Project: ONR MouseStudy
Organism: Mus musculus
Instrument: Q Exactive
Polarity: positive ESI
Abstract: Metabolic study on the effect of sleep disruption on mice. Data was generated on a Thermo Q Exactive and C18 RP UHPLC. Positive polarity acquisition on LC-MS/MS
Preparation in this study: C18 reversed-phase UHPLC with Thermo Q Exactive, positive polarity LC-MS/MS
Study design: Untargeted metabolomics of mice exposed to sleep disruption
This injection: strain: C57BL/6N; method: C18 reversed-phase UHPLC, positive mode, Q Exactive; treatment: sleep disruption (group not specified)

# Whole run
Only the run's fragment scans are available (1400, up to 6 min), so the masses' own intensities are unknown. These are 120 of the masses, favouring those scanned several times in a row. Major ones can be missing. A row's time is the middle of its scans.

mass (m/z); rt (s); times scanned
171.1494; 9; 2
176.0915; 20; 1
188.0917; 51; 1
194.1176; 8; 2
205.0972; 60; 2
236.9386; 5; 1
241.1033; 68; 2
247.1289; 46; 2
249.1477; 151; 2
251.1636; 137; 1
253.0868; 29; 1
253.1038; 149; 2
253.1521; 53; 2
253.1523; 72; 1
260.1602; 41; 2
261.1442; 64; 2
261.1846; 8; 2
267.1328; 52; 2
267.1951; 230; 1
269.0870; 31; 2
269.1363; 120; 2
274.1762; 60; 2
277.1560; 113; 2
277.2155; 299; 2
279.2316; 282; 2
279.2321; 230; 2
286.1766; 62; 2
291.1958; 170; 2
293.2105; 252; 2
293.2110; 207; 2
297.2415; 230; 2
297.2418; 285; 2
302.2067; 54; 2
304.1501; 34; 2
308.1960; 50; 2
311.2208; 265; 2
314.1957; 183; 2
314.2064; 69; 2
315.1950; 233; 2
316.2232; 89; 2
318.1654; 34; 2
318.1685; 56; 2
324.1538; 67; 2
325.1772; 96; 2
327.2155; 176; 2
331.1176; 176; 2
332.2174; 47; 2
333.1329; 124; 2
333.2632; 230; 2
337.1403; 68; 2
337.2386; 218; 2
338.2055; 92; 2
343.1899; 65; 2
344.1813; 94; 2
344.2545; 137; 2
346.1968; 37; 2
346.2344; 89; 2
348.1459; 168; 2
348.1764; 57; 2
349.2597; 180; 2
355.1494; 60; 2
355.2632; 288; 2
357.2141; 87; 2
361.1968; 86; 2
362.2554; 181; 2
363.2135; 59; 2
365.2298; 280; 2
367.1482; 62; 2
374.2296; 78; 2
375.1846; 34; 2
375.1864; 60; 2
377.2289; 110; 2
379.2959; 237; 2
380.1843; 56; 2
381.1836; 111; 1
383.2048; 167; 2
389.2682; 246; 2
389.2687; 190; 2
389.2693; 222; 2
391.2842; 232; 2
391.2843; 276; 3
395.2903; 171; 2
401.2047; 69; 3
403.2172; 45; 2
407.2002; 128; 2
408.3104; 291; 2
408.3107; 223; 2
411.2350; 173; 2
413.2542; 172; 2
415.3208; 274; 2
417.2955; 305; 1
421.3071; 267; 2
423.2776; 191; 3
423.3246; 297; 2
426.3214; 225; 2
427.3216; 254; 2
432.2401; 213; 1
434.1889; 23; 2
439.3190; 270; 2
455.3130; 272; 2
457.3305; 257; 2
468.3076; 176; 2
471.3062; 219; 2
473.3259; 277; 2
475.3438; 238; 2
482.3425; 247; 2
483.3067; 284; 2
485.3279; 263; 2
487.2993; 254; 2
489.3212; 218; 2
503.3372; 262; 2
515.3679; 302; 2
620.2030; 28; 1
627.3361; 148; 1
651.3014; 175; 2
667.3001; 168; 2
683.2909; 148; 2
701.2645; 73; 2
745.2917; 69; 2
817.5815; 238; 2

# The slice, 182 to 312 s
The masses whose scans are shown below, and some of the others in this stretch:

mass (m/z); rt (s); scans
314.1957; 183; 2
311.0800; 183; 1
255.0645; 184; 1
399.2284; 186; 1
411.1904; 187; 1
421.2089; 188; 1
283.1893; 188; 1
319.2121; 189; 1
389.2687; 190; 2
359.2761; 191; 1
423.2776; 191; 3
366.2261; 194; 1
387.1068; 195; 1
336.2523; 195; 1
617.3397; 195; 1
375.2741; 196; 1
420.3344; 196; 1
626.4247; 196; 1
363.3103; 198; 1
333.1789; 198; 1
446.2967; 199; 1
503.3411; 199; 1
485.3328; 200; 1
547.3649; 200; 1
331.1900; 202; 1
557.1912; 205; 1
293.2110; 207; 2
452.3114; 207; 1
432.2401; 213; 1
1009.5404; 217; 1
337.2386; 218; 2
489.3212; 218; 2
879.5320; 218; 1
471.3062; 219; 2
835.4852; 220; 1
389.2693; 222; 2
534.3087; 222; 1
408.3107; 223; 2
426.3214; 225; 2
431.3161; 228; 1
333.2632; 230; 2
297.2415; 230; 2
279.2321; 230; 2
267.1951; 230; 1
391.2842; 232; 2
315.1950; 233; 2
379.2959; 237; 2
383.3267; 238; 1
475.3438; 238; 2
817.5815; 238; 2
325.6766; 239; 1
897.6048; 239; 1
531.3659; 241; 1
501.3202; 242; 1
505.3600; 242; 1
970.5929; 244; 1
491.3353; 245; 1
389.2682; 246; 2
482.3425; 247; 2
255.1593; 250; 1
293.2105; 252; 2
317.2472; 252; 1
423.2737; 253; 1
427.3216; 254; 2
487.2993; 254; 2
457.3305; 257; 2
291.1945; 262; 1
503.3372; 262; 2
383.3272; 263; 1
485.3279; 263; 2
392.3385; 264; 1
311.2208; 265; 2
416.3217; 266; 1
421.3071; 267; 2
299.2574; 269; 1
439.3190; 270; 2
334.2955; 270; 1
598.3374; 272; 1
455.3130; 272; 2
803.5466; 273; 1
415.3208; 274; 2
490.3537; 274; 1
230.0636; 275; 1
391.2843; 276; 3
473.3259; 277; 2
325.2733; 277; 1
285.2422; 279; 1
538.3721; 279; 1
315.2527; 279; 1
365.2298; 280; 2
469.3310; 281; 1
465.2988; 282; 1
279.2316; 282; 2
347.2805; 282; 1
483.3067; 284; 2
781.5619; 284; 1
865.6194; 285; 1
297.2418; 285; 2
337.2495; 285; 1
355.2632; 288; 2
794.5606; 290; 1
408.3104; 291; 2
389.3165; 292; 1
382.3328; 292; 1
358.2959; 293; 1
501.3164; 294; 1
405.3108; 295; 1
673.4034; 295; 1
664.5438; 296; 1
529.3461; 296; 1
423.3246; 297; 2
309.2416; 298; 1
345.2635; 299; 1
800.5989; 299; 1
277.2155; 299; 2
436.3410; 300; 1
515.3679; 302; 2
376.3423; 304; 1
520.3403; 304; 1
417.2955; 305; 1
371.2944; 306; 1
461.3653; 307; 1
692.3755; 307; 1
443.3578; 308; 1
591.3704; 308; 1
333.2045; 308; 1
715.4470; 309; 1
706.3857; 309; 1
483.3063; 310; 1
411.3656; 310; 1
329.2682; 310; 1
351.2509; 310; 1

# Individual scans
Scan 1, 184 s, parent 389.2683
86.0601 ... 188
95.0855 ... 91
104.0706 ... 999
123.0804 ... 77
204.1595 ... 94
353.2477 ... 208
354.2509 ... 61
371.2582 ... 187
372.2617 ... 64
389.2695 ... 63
Tentative composition C24H37O4+. Some main peaks are unassigned, so the spectrum may be mixed.

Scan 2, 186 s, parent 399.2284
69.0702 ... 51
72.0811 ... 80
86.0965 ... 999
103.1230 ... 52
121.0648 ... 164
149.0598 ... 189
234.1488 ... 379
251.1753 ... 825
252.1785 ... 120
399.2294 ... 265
C23H31N2O4+; most likely C23H30N2O4 as [M+H]+. No structure assigned.
Peak formulas, by exact mass: m/z 399.2294 C23H31N2O4+ (precursor); m/z 251.1753 C14H23N2O2+; m/z 234.1488 C14H20NO2+; m/z 149.0598 C9H9O2+; m/z 121.0648 C8H9O+; m/z 103.1230 C5H15N2+; m/z 86.0965 C5H12N+; m/z 72.0811 C4H10N+; m/z 69.0702 C5H9+

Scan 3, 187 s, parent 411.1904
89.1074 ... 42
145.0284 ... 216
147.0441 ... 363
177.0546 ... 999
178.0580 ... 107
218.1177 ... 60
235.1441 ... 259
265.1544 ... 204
Likely COc1cc(C=CC(=O)NCCCCNC(=O)C=Cc2ccc(O)cc2)ccc1O (C23H26N2O5, [M+H]+). Likely class: Cinnamic acids and derivatives.
Peak formulas, by exact mass: m/z 265.1544 C14H21N2O3+; m/z 235.1441 C13H19N2O2+; m/z 218.1177 C13H16NO2+; m/z 177.0546 C10H9O3+ feruloyl acylium; m/z 147.0441 C9H7O2+ coumaroyl acylium; m/z 145.0284 C9H5O2+; m/z 89.1074 C4H13N2+
Candidates for C23H26N2O5 [M+H]+, with the chance of each: COc1cc(C=CC(=O)NCCCCNC(=O)C=Cc2ccc(O)cc2)ccc1O (0.72); Coumaroyl feruloylputrescine, COc1cc(C=CC(=O)N(CCCCN)C(=O)C=Cc2ccc(O)cc2)ccc1O (0.04); none of these (0.24)

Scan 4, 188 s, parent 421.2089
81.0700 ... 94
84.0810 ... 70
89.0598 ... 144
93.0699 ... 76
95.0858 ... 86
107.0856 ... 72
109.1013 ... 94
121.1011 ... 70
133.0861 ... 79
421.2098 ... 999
Appears at about the same time as scan 2, and together they fit one molecule, C23H30N2O4, as [M+H]+ there and [M+Na]+ here. So this ion is probably C23H30N2NaO4+.
Peak formulas, by exact mass: m/z 421.2098 C23H30N2NaO4+ (precursor); m/z 109.1013 C8H13+; m/z 107.0856 C8H11+; m/z 95.0858 C7H11+; m/z 93.0699 C7H9+; m/z 84.0810 C5H10N+; m/z 81.0700 C6H9+

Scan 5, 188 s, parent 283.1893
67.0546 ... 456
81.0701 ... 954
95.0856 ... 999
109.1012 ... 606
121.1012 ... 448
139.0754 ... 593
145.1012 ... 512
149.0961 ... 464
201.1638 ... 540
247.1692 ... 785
Losses from the precursor: 2 H2O to 247.1692. By mass alone: 109.1012 C8H13+, 95.0856 C7H11+, 81.0701 C6H9+, 67.0546 C5H7+.

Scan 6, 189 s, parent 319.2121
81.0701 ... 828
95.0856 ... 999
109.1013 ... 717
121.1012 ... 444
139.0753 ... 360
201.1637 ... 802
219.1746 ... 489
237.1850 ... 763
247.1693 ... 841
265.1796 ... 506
C16H31O6+; most likely C16H30O6 as [M+H]+. No structure assigned.
Peak formulas, by exact mass: m/z 265.1796 C16H25O3+; m/z 247.1693 C16H23O2+; m/z 237.1850 C15H25O2+; m/z 219.1746 C15H23O+; m/z 201.1637 C15H21+; m/z 139.0753 C8H11O2+; m/z 109.1013 C8H13+; m/z 95.0856 C7H11+; m/z 81.0701 C6H9+
Candidates for C16H30O6 [M+H]+, with the chance of each: 7,8-dihydroxyhexadecanedioic acid, O=C(O)CCCCCCCC(O)C(O)CCCCCC(=O)O (0.23); none of these (0.77)

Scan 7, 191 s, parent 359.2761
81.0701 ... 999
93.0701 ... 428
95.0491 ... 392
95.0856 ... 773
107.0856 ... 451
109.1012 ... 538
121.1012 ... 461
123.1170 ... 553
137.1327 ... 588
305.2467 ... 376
By mass alone: 137.1327 C10H17+, 123.1170 C9H15+, 109.1012 C8H13+, 107.0856 C8H11+, 95.0856 C7H11+, 93.0701 C7H9+, 81.0701 C6H9+.

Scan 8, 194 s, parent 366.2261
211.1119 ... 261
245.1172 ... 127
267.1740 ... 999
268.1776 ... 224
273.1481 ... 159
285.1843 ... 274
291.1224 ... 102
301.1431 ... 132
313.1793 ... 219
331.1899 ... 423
C20H32NO5+; most likely C20H28O5 as [M+NH4]+. No structure assigned. Likely class: Prenol lipids.
Peak formulas, by exact mass: m/z 331.1899 C20H27O4+; m/z 313.1793 C20H25O3+; m/z 285.1843 C19H25O2+; m/z 273.1481 C17H21O3+; m/z 267.1740 C19H23O+

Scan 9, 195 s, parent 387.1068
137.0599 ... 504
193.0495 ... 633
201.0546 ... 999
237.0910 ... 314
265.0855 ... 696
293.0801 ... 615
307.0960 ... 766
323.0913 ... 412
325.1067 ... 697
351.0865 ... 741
Level 4: C20H18O8 | [M+H]+.
Peak formulas, by exact mass: m/z 351.0865 C20H15O6+; m/z 325.1067 C19H17O5+; m/z 323.0913 C19H15O5+; m/z 307.0960 C19H15O4+; m/z 293.0801 C18H13O4+; m/z 265.0855 C17H13O3+; m/z 237.0910 C16H13O2+; m/z 201.0546 C12H9O3+; m/z 193.0495 C10H9O4+; m/z 137.0599 C8H9O2+

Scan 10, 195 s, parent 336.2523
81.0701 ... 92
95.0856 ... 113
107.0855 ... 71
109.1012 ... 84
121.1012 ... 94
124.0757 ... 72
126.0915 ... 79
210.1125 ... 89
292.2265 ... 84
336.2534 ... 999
The ion is C20H34NO3+.
Peak formulas, by exact mass: m/z 336.2534 C20H34NO3+ (precursor); m/z 292.2265 C18H30NO2+; m/z 210.1125 C11H16NO3+; m/z 109.1012 C8H13+; m/z 107.0855 C8H11+; m/z 95.0856 C7H11+; m/z 81.0701 C6H9+

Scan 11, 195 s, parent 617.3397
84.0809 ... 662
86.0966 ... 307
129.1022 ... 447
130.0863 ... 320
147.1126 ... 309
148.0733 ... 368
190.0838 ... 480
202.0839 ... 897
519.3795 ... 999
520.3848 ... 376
By mass alone: 147.1126 C6H15N2O2+, 86.0966 C5H12N+, 84.0809 C5H10N+. Often a marker: 86.0966 (leucine or isoleucine immonium), 84.0809 (lysine or pipecolate immonium); isomers are possible.

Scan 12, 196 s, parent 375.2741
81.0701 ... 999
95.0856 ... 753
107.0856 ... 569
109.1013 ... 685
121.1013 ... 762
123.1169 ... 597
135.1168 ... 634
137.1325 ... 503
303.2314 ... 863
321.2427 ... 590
C20H39O6+; most likely C20H38O6 as [M+H]+. No structure assigned.
Peak formulas, by exact mass: m/z 321.2427 C20H33O3+; m/z 303.2314 C20H31O2+; m/z 137.1325 C10H17+; m/z 135.1168 C10H15+; m/z 123.1169 C9H15+; m/z 109.1013 C8H13+; m/z 107.0856 C8H11+; m/z 95.0856 C7H11+; m/z 81.0701 C6H9+

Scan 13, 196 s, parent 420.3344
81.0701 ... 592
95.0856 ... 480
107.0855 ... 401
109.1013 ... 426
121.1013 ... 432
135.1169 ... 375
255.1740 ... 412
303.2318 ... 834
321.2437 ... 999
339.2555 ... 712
By mass alone: 135.1169 C10H15+, 109.1013 C8H13+, 107.0855 C8H11+, 95.0856 C7H11+, 81.0701 C6H9+.

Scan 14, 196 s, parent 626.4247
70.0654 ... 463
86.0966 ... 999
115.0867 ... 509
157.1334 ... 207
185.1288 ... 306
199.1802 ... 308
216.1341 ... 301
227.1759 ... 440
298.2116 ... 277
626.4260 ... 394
C30H56N7O7+; most likely C30H55N7O7 as [M+H]+. No structure assigned.
Peak formulas, by exact mass: m/z 626.4260 C30H56N7O7+ (precursor); m/z 298.2116 C15H28N3O3+; m/z 227.1759 C12H23N2O2+; m/z 216.1341 C9H18N3O3+; m/z 199.1802 C11H23N2O+; m/z 185.1288 C9H17N2O2+; m/z 157.1334 C8H17N2O+; m/z 115.0867 C5H11N2O+; m/z 86.0966 C5H12N+; m/z 70.0654 C4H8N+

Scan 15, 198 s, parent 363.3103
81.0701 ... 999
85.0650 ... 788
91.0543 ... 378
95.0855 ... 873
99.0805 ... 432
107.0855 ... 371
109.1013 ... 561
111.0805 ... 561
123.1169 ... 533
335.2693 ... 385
C20H43O5+; most likely C20H42O5 as [M+H]+. No structure assigned.
Peak formulas, by exact mass: m/z 123.1169 C9H15+; m/z 111.0805 C7H11O+; m/z 109.1013 C8H13+; m/z 107.0855 C8H11+; m/z 99.0805 C6H11O+; m/z 95.0855 C7H11+; m/z 91.0543 C7H7+; m/z 85.0650 C5H9O+; m/z 81.0701 C6H9+

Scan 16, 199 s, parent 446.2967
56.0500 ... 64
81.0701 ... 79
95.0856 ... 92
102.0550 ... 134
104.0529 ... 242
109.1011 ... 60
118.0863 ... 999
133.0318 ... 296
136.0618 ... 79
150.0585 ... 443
C23H44NO5S+; most likely C23H43NO5S as [M+H]+. No structure assigned.
Peak formulas, by exact mass: m/z 150.0585 C5H12NO2S+; m/z 133.0318 C5H9O2S+; m/z 118.0863 C5H12NO2+; m/z 109.1011 C8H13+; m/z 104.0529 C4H10NS+; m/z 102.0550 C4H8NO2+; m/z 95.0856 C7H11+; m/z 81.0701 C6H9+; m/z 56.0500 C3H6N+

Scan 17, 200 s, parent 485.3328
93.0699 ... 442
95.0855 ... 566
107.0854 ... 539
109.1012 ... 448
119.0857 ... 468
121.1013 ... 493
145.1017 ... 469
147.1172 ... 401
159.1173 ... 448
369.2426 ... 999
By mass alone: 159.1173 C12H15+, 147.1172 C11H15+, 145.1017 C11H13+, 119.0857 C9H11+, 109.1012 C8H13+, 107.0854 C8H11+, 95.0855 C7H11+, 93.0699 C7H9+.

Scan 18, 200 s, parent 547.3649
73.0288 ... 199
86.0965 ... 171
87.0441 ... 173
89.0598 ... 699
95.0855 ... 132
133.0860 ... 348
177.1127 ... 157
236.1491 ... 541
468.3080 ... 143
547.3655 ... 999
By mass alone: 95.0855 C7H11+, 89.0598 C4H9O2+, 87.0441 C4H7O2+, 86.0965 C5H12N+, 73.0288 C3H5O2+. Often a marker: 89.0598 (polyethylene glycol unit), 86.0965 (leucine or isoleucine immonium); isomers are possible.

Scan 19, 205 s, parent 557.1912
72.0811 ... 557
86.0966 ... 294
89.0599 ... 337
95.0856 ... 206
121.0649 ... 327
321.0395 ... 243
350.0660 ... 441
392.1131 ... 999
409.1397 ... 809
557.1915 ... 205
By mass alone: 121.0649 C8H9O+, 95.0856 C7H11+, 89.0599 C4H9O2+, 86.0966 C5H12N+, 72.0811 C4H10N+. Often a marker: 89.0599 (polyethylene glycol unit), 86.0966 (leucine or isoleucine immonium); isomers are possible. Ranked ion formulas (unconfirmed): C31H29N2O8+, score 0.12.

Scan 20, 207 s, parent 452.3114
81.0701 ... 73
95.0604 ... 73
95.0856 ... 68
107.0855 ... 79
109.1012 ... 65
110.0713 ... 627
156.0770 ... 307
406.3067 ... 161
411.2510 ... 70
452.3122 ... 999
C24H42N3O5+; most likely C24H41N3O5 as [M+H]+. No structure assigned.
Peak formulas, by exact mass: m/z 452.3122 C24H42N3O5+ (precursor); m/z 406.3067 C23H40N3O3+; m/z 156.0770 C6H10N3O2+; m/z 110.0713 C5H8N3+; m/z 109.1012 C8H13+; m/z 107.0855 C8H11+; m/z 95.0856 C7H11+; m/z 95.0604 C5H7N2+; m/z 81.0701 C6H9+
Candidates for C24H41N3O5 [M+H]+, with the chance of each: O=C(O)CCCCCCCCCCCCCCCCC(=O)NC(Cc1cnc[nH]1)C(=O)O (in silico) (0.14); O=C(CCCCCCCC1OC1CCCCCCCCO)NC(Cc1cnc[nH]1)C(=O)O (in silico) (0.06); none of these (0.80)

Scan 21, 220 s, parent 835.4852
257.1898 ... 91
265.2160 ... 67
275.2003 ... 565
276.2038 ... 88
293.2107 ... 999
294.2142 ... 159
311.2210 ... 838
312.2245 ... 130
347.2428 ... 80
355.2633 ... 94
No confident match or formula.

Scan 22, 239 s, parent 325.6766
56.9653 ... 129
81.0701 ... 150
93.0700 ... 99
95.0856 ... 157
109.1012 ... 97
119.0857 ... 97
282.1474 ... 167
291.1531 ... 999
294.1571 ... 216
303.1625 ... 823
By mass alone: 119.0857 C9H11+, 109.1012 C8H13+, 95.0856 C7H11+, 93.0700 C7H9+, 81.0701 C6H9+.

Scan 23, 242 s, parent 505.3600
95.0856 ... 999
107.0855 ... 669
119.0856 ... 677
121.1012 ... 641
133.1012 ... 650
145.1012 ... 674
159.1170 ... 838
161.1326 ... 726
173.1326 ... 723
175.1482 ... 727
By mass alone: 173.1326 C13H17+, 161.1326 C12H17+, 159.1170 C12H15+, 145.1012 C11H13+, 119.0856 C9H11+, 107.0855 C8H11+, 95.0856 C7H11+. Ranked ion formulas (unconfirmed): C24H49N4O7+, score 0.10.

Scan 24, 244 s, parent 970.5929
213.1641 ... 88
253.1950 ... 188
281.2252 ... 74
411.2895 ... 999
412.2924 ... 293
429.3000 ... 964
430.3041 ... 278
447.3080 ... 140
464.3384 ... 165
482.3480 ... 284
Unassigned.

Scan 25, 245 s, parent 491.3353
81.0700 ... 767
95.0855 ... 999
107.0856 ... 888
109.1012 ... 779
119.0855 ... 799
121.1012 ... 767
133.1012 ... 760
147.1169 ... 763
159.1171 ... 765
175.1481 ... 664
Tentative composition C27H48NaO6+.
Peak formulas, by exact mass: m/z 175.1481 C13H19+; m/z 159.1171 C12H15+; m/z 147.1169 C11H15+; m/z 119.0855 C9H11+; m/z 109.1012 C8H13+; m/z 107.0856 C8H11+; m/z 95.0855 C7H11+; m/z 81.0700 C6H9+

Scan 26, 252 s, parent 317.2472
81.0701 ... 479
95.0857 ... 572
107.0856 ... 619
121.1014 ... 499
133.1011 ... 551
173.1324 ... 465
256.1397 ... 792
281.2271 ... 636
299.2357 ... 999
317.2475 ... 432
C21H33O2+; most likely C21H32O2 as [M+H]+. No structure assigned.
Peak formulas, by exact mass: m/z 317.2475 C21H33O2+ (precursor); m/z 299.2357 C21H31O+; m/z 281.2271 C21H29+; m/z 173.1324 C13H17+; m/z 107.0856 C8H11+; m/z 95.0857 C7H11+; m/z 81.0701 C6H9+

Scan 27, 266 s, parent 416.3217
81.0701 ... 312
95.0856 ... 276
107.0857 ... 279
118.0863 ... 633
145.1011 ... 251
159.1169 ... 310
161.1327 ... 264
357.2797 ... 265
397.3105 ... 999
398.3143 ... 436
By mass alone: 161.1327 C12H17+, 159.1169 C12H15+, 145.1011 C11H13+, 118.0863 C5H12NO2+, 107.0857 C8H11+, 95.0856 C7H11+, 81.0701 C6H9+.

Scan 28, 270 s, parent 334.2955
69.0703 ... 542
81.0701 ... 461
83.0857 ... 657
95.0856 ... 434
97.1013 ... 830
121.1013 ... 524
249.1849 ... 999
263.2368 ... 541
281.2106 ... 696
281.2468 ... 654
The ion is C18H40NO4+.
Peak formulas, by exact mass: m/z 281.2468 C18H33O2+; m/z 263.2368 C18H31O+; m/z 97.1013 C7H13+; m/z 95.0856 C7H11+; m/z 83.0857 C6H11+; m/z 81.0701 C6H9+; m/z 69.0703 C5H9+

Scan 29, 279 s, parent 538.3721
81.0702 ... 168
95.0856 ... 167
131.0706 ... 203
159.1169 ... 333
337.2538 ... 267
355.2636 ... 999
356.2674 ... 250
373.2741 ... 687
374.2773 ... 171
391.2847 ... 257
C30H52NO7+; most likely C30H48O7 as [M+NH4]+. No structure assigned. Likely class: Steroids and steroid derivatives.
Peak formulas, by exact mass: m/z 391.2847 C24H39O4+; m/z 373.2741 C24H37O3+; m/z 159.1169 C12H15+; m/z 131.0706 C6H11O3+; m/z 95.0856 C7H11+; m/z 81.0702 C6H9+

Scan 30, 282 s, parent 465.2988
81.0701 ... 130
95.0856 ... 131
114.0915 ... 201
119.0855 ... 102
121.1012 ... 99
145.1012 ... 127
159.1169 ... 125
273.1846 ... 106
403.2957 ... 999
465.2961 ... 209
Tentative composition C28H42NaO4+. Another ion of the same compound would help confirm this.
Peak formulas, by exact mass: m/z 465.2961 C28H42NaO4+ (precursor); m/z 403.2957 C27H40NaO+; m/z 273.1846 C18H25O2+; m/z 159.1169 C12H15+; m/z 145.1012 C11H13+; m/z 119.0855 C9H11+; m/z 95.0856 C7H11+; m/z 81.0701 C6H9+

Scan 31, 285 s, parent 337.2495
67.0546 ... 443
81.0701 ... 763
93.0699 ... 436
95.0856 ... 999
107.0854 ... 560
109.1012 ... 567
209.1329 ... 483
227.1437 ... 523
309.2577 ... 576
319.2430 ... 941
By mass alone: 109.1012 C8H13+, 107.0854 C8H11+, 95.0856 C7H11+, 93.0699 C7H9+, 81.0701 C6H9+, 67.0546 C5H7+.

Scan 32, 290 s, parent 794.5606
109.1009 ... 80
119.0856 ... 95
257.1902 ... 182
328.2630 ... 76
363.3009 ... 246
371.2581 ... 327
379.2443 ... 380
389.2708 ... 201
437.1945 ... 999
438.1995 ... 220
By mass alone: 119.0856 C9H11+, 109.1009 C8H13+.

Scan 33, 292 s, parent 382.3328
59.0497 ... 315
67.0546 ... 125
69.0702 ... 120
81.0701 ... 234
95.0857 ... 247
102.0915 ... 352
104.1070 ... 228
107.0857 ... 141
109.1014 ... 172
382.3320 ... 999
Ranked ion formulas (unconfirmed): C23H44NO3+, score 0.62. Top candidate: [M+H]+ of C23H43NO3. If C23H44NO3+: fragments: 109.1014 C8H13+, 107.0857 C8H11+, 104.1070 C5H14NO+, 102.0915 C5H12NO+, 95.0857 C7H11+, 81.0701 C6H9+, 69.0702 C5H9+, 67.0546 C5H7+, 59.0497 C3H7O+.

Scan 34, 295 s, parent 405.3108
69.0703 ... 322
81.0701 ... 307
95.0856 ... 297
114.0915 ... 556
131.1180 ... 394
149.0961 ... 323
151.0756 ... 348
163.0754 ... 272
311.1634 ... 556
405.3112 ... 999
Tentative composition C24H41N2O3+. Another ion of the same compound would help confirm this.
Peak formulas, by exact mass: m/z 405.3112 C24H41N2O3+ (precursor); m/z 163.0754 C10H11O2+; m/z 151.0756 C9H11O2+; m/z 149.0961 C10H13O+; m/z 131.1180 C6H15N2O+; m/z 114.0915 C6H12NO+; m/z 95.0856 C7H11+; m/z 81.0701 C6H9+; m/z 69.0703 C5H9+

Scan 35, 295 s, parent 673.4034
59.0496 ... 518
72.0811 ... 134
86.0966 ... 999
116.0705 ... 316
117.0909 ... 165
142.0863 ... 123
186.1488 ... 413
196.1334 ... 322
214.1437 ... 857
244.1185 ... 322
By mass alone: 116.0705 C5H10NO2+, 86.0966 C5H12N+, 72.0811 C4H10N+, 59.0496 C3H7O+. Often a marker: 86.0966 (leucine or isoleucine immonium); isomers are possible.

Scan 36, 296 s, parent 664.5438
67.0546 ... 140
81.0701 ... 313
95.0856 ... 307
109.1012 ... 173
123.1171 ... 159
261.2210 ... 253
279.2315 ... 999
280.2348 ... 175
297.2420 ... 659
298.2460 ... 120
By mass alone: 123.1171 C9H15+, 109.1012 C8H13+, 95.0856 C7H11+, 81.0701 C6H9+, 67.0546 C5H7+.

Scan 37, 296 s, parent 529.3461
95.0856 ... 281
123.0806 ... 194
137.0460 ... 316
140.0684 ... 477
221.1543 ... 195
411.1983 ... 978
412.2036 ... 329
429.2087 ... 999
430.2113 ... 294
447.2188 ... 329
By mass alone: 123.0806 C8H11O+, 95.0856 C7H11+.

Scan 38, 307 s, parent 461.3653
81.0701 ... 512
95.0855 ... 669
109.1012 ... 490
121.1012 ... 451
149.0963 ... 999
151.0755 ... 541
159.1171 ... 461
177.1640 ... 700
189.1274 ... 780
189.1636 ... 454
C29H49O4+; most likely C29H48O4 as [M+H]+. No structure assigned.
Peak formulas, by exact mass: m/z 189.1636 C14H21+; m/z 189.1274 C13H17O+; m/z 177.1640 C13H21+; m/z 159.1171 C12H15+; m/z 151.0755 C9H11O2+; m/z 149.0963 C10H13O+; m/z 109.1012 C8H13+; m/z 95.0855 C7H11+; m/z 81.0701 C6H9+

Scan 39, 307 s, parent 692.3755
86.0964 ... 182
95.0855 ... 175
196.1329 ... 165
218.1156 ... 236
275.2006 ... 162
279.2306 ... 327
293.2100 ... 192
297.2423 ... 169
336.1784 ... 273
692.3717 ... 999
C33H55N3NaO11+; most likely C33H55N3O11 as [M+Na]+. No structure assigned. This scan alone may not settle the call.
Peak formulas, by exact mass: m/z 692.3717 C33H55N3NaO11+ (precursor); m/z 297.2423 C18H33O3+; m/z 275.2006 C18H27O2+; m/z 218.1156 C11H17NNaO2+; m/z 196.1329 C11H18NO2+; m/z 95.0855 C7H11+; m/z 86.0964 C5H12N+
Candidates for C33H55N3O11 [M+Na]+, with the chance of each: CC(C)C1OC(=O)C(C(C)C)N(C)C(=O)C(C(C)C)OC(=O)C(C(C)C(=O)O)N(C)C(=O)C(C(C)C)OC(=O)C(C(C)C)N(C)C1=O (in silico) (0.10); CC(C)C1OC(=O)C(C(C)C)N(C)C(=O)C(C(C)C)OC(=O)C(C(C)C)N(C)C(=O)C(C(C)C(=O)O)OC(=O)C(C(C)C)N(C)C1=O (in silico) (0.05); none of these (0.85)

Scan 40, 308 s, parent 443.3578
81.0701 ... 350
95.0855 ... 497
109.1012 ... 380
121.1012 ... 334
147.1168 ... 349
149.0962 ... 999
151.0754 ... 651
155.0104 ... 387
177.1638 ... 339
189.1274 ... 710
Tentative composition C25H48NO5+. What was isolated is the M+1 isotope of that ion.

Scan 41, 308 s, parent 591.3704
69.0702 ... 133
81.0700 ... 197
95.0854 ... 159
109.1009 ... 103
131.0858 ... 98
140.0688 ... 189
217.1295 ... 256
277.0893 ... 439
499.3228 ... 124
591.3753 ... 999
By mass alone: 131.0858 C10H11+, 109.1009 C8H13+, 95.0854 C7H11+, 81.0700 C6H9+, 69.0702 C5H9+.

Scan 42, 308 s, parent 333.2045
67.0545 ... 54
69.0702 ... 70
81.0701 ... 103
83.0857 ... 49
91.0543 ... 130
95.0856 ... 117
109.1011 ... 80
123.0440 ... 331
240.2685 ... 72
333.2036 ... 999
Tentative composition C18H30NaO4+.
Peak formulas, by exact mass: m/z 333.2036 C18H30NaO4+ (precursor); m/z 123.0440 C7H7O2+; m/z 109.1011 C8H13+; m/z 95.0856 C7H11+; m/z 91.0543 C7H7+; m/z 83.0857 C6H11+; m/z 81.0701 C6H9+; m/z 69.0702 C5H9+; m/z 67.0545 C5H7+

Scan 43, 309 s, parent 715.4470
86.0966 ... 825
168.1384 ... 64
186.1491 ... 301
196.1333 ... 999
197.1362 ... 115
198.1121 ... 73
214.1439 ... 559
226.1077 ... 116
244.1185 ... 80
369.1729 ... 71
By mass alone: 168.1384 C10H18NO+, 86.0966 C5H12N+. Often a marker: 86.0966 (leucine or isoleucine immonium); isomers are possible.

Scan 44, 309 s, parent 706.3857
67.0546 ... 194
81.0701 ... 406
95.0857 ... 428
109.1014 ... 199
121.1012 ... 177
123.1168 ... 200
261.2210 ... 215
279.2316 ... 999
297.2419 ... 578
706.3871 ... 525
C34H57N3NaO11+; most likely C34H57N3O11 as [M+Na]+. No structure assigned. Likely class: Peptidomimetics. Another ion of the same compound would help confirm this.
Peak formulas, by exact mass: m/z 706.3871 C34H57N3NaO11+ (precursor); m/z 297.2419 C18H33O3+; m/z 279.2316 C18H31O2+; m/z 261.2210 C18H29O+; m/z 123.1168 C9H15+; m/z 109.1014 C8H13+; m/z 95.0857 C7H11+; m/z 81.0701 C6H9+; m/z 67.0546 C5H7+

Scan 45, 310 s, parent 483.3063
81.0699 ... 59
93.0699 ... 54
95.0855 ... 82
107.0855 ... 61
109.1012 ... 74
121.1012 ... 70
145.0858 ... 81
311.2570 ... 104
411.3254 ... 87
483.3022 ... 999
By mass alone: 109.1012 C8H13+, 107.0855 C8H11+, 95.0855 C7H11+, 93.0699 C7H9+, 81.0699 C6H9+.

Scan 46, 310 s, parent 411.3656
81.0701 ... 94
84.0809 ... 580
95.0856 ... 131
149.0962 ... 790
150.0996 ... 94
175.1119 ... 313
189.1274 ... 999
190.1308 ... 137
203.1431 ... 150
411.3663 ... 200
By mass alone: 149.0962 C10H13O+, 95.0856 C7H11+, 84.0809 C5H10N+, 81.0701 C6H9+. Often a marker: 84.0809 (lysine or pipecolate immonium); isomers are possible.

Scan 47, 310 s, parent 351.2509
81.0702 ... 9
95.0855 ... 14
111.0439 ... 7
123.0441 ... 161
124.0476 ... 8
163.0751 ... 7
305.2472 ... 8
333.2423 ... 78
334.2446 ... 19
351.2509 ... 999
Tentative composition C21H35O4+. This scan alone may not settle the call.
Peak formulas, by exact mass: m/z 351.2509 C21H35O4+ (precursor); m/z 333.2423 C21H33O3+; m/z 305.2472 C20H33O2+; m/z 163.0751 C10H11O2+; m/z 123.0441 C7H7O2+; m/z 111.0439 C6H7O2+; m/z 95.0855 C7H11+; m/z 81.0702 C6H9+

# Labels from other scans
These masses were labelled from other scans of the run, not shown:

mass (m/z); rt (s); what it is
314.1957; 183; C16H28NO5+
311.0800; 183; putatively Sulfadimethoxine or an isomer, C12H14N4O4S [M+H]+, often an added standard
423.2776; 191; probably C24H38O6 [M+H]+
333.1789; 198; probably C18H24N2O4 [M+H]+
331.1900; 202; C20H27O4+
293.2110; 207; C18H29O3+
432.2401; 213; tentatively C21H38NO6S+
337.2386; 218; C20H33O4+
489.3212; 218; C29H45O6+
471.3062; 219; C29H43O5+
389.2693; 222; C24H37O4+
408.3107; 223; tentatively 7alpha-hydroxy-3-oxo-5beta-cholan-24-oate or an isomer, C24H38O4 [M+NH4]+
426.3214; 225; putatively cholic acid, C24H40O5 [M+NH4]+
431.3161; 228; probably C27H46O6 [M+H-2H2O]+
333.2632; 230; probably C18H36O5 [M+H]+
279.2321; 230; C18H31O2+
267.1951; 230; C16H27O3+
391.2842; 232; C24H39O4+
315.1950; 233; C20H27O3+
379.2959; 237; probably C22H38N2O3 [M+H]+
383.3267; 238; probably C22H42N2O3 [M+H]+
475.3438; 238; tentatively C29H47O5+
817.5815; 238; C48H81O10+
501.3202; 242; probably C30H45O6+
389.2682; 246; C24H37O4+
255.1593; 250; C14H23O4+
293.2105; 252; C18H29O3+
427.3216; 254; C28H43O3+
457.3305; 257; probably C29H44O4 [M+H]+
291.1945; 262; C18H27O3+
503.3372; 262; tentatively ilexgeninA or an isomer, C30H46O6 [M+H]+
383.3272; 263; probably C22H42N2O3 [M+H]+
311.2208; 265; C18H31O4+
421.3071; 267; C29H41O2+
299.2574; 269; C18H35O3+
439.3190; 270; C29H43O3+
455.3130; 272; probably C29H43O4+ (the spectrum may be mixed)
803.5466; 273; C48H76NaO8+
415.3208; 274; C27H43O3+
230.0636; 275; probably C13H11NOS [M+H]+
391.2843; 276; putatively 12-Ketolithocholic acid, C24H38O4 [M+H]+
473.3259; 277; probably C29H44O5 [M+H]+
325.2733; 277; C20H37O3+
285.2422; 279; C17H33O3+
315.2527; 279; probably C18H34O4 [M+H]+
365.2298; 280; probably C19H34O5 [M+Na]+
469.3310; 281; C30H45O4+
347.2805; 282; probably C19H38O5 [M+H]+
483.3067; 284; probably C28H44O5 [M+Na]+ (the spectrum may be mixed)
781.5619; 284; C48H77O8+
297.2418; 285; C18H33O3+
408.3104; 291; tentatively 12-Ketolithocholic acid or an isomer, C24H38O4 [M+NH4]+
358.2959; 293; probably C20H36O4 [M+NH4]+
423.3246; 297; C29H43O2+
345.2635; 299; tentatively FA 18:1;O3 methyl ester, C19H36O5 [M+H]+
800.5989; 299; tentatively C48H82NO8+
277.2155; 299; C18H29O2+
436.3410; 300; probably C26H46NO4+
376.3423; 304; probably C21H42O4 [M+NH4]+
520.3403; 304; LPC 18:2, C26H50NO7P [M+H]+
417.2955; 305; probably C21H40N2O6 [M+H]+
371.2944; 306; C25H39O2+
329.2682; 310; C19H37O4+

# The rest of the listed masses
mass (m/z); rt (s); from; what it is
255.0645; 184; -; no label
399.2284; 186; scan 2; probably C23H30N2O4 [M+H]+
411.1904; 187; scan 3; likely COc1cc(C=CC(=O)NCCCCNC(=O)C=Cc2ccc(O)cc2)ccc1O, C23H26N2O5 [M+H]+
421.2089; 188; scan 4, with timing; probably [M+Na]+ of the molecule that gives 399.2284 (C23H30N2O4)
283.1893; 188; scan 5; no label
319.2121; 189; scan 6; probably C16H30O6 [M+H]+
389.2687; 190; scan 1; tentatively C24H37O4+ (the spectrum may be mixed)
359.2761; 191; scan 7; no label
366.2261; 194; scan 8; probably C20H28O5 [M+NH4]+
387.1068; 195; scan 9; probably C20H18O8 [M+H]+
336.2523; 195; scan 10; C20H34NO3+
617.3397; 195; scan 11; no label
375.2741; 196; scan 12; probably C20H38O6 [M+H]+
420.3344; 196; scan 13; no label
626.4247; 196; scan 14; probably C30H55N7O7 [M+H]+
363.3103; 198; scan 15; probably C20H42O5 [M+H]+
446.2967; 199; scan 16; probably C23H43NO5S [M+H]+
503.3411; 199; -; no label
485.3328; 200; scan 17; no label
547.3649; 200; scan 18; no label
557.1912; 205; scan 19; no label
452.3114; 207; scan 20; probably C24H41N3O5 [M+H]+
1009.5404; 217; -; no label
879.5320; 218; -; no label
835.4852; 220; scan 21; no label
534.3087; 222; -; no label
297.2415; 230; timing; probably [M+H-2H2O]+ of the molecule that gives 333.2632 (C18H36O5)
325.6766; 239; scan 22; no label
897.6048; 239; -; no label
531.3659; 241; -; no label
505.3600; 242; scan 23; no label
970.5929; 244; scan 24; no label
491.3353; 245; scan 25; tentatively C27H48NaO6+
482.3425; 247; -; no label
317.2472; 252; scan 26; probably C21H32O2 [M+H]+
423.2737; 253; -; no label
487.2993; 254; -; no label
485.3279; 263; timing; probably [M+H-H2O]+ of the molecule that gives 503.3372 (tentatively ilexgeninA or an isomer)
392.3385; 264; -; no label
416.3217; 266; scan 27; no label
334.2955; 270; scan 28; C18H40NO4+
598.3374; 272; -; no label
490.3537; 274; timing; probably [M+NH4]+ of the molecule that gives 473.3259 (C29H44O5)
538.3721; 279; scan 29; probably C30H48O7 [M+NH4]+
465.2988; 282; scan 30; tentatively C28H42NaO4+
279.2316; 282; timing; probably [M+H-2H2O]+ of the molecule that gives 315.2527 (C18H34O4)
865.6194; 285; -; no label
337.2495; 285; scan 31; no label
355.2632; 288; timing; probably [M+H-2H2O]+ of the molecule that gives 408.3104 (tentatively 12-Ketolithocholic acid or an isomer)
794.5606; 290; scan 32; no label
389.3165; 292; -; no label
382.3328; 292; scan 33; no label
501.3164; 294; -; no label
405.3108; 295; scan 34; tentatively C24H41N2O3+
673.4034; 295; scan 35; no label
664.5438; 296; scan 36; no label
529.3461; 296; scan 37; no label
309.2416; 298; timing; probably [M+H-2H2O]+ of the molecule that gives 345.2635 (tentatively FA 18:1;O3 methyl ester)
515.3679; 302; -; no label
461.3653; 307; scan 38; probably C29H48O4 [M+H]+
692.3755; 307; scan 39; probably C33H55N3O11 [M+Na]+
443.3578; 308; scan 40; perhaps an isotope peak of C25H48NO5+
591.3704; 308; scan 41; no label
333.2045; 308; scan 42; tentatively C18H30NaO4+
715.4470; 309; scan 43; no label
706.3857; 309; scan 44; probably C34H57N3O11 [M+Na]+
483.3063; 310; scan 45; no label
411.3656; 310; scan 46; no label
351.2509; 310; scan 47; tentatively C21H35O4+

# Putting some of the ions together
- At 186 s, 2 masses probably come from one molecule, C23H30N2O4: 399.2284 [M+H]+ and 421.2089 [M+Na]+.
- At 230 s, 2 masses probably come from one molecule, C18H36O5: 333.2632 [M+H]+ and 297.2415 [M+H-2H2O]+.
- At 262 s, 2 masses probably come from one molecule, tentatively ilexgeninA or an isomer (C30H46O6): 503.3372 [M+H]+ and 485.3279 [M+H-H2O]+.
- At 277 s, 2 masses probably come from one molecule, C29H44O5: 473.3259 [M+H]+ and 490.3537 [M+NH4]+.
- At 279 s, 2 masses probably come from one molecule, C18H34O4: 315.2527 [M+H]+ and 279.2316 [M+H-2H2O]+.
- At 291 s, 2 masses probably come from one molecule, tentatively 12-Ketolithocholic acid or an isomer (C24H38O4): 408.3104 [M+NH4]+ and 355.2632 [M+H-2H2O]+.
- At 299 s, 2 masses probably come from one molecule, tentatively FA 18:1;O3 methyl ester (C19H36O5): 345.2635 [M+H]+ and 309.2416 [M+H-2H2O]+.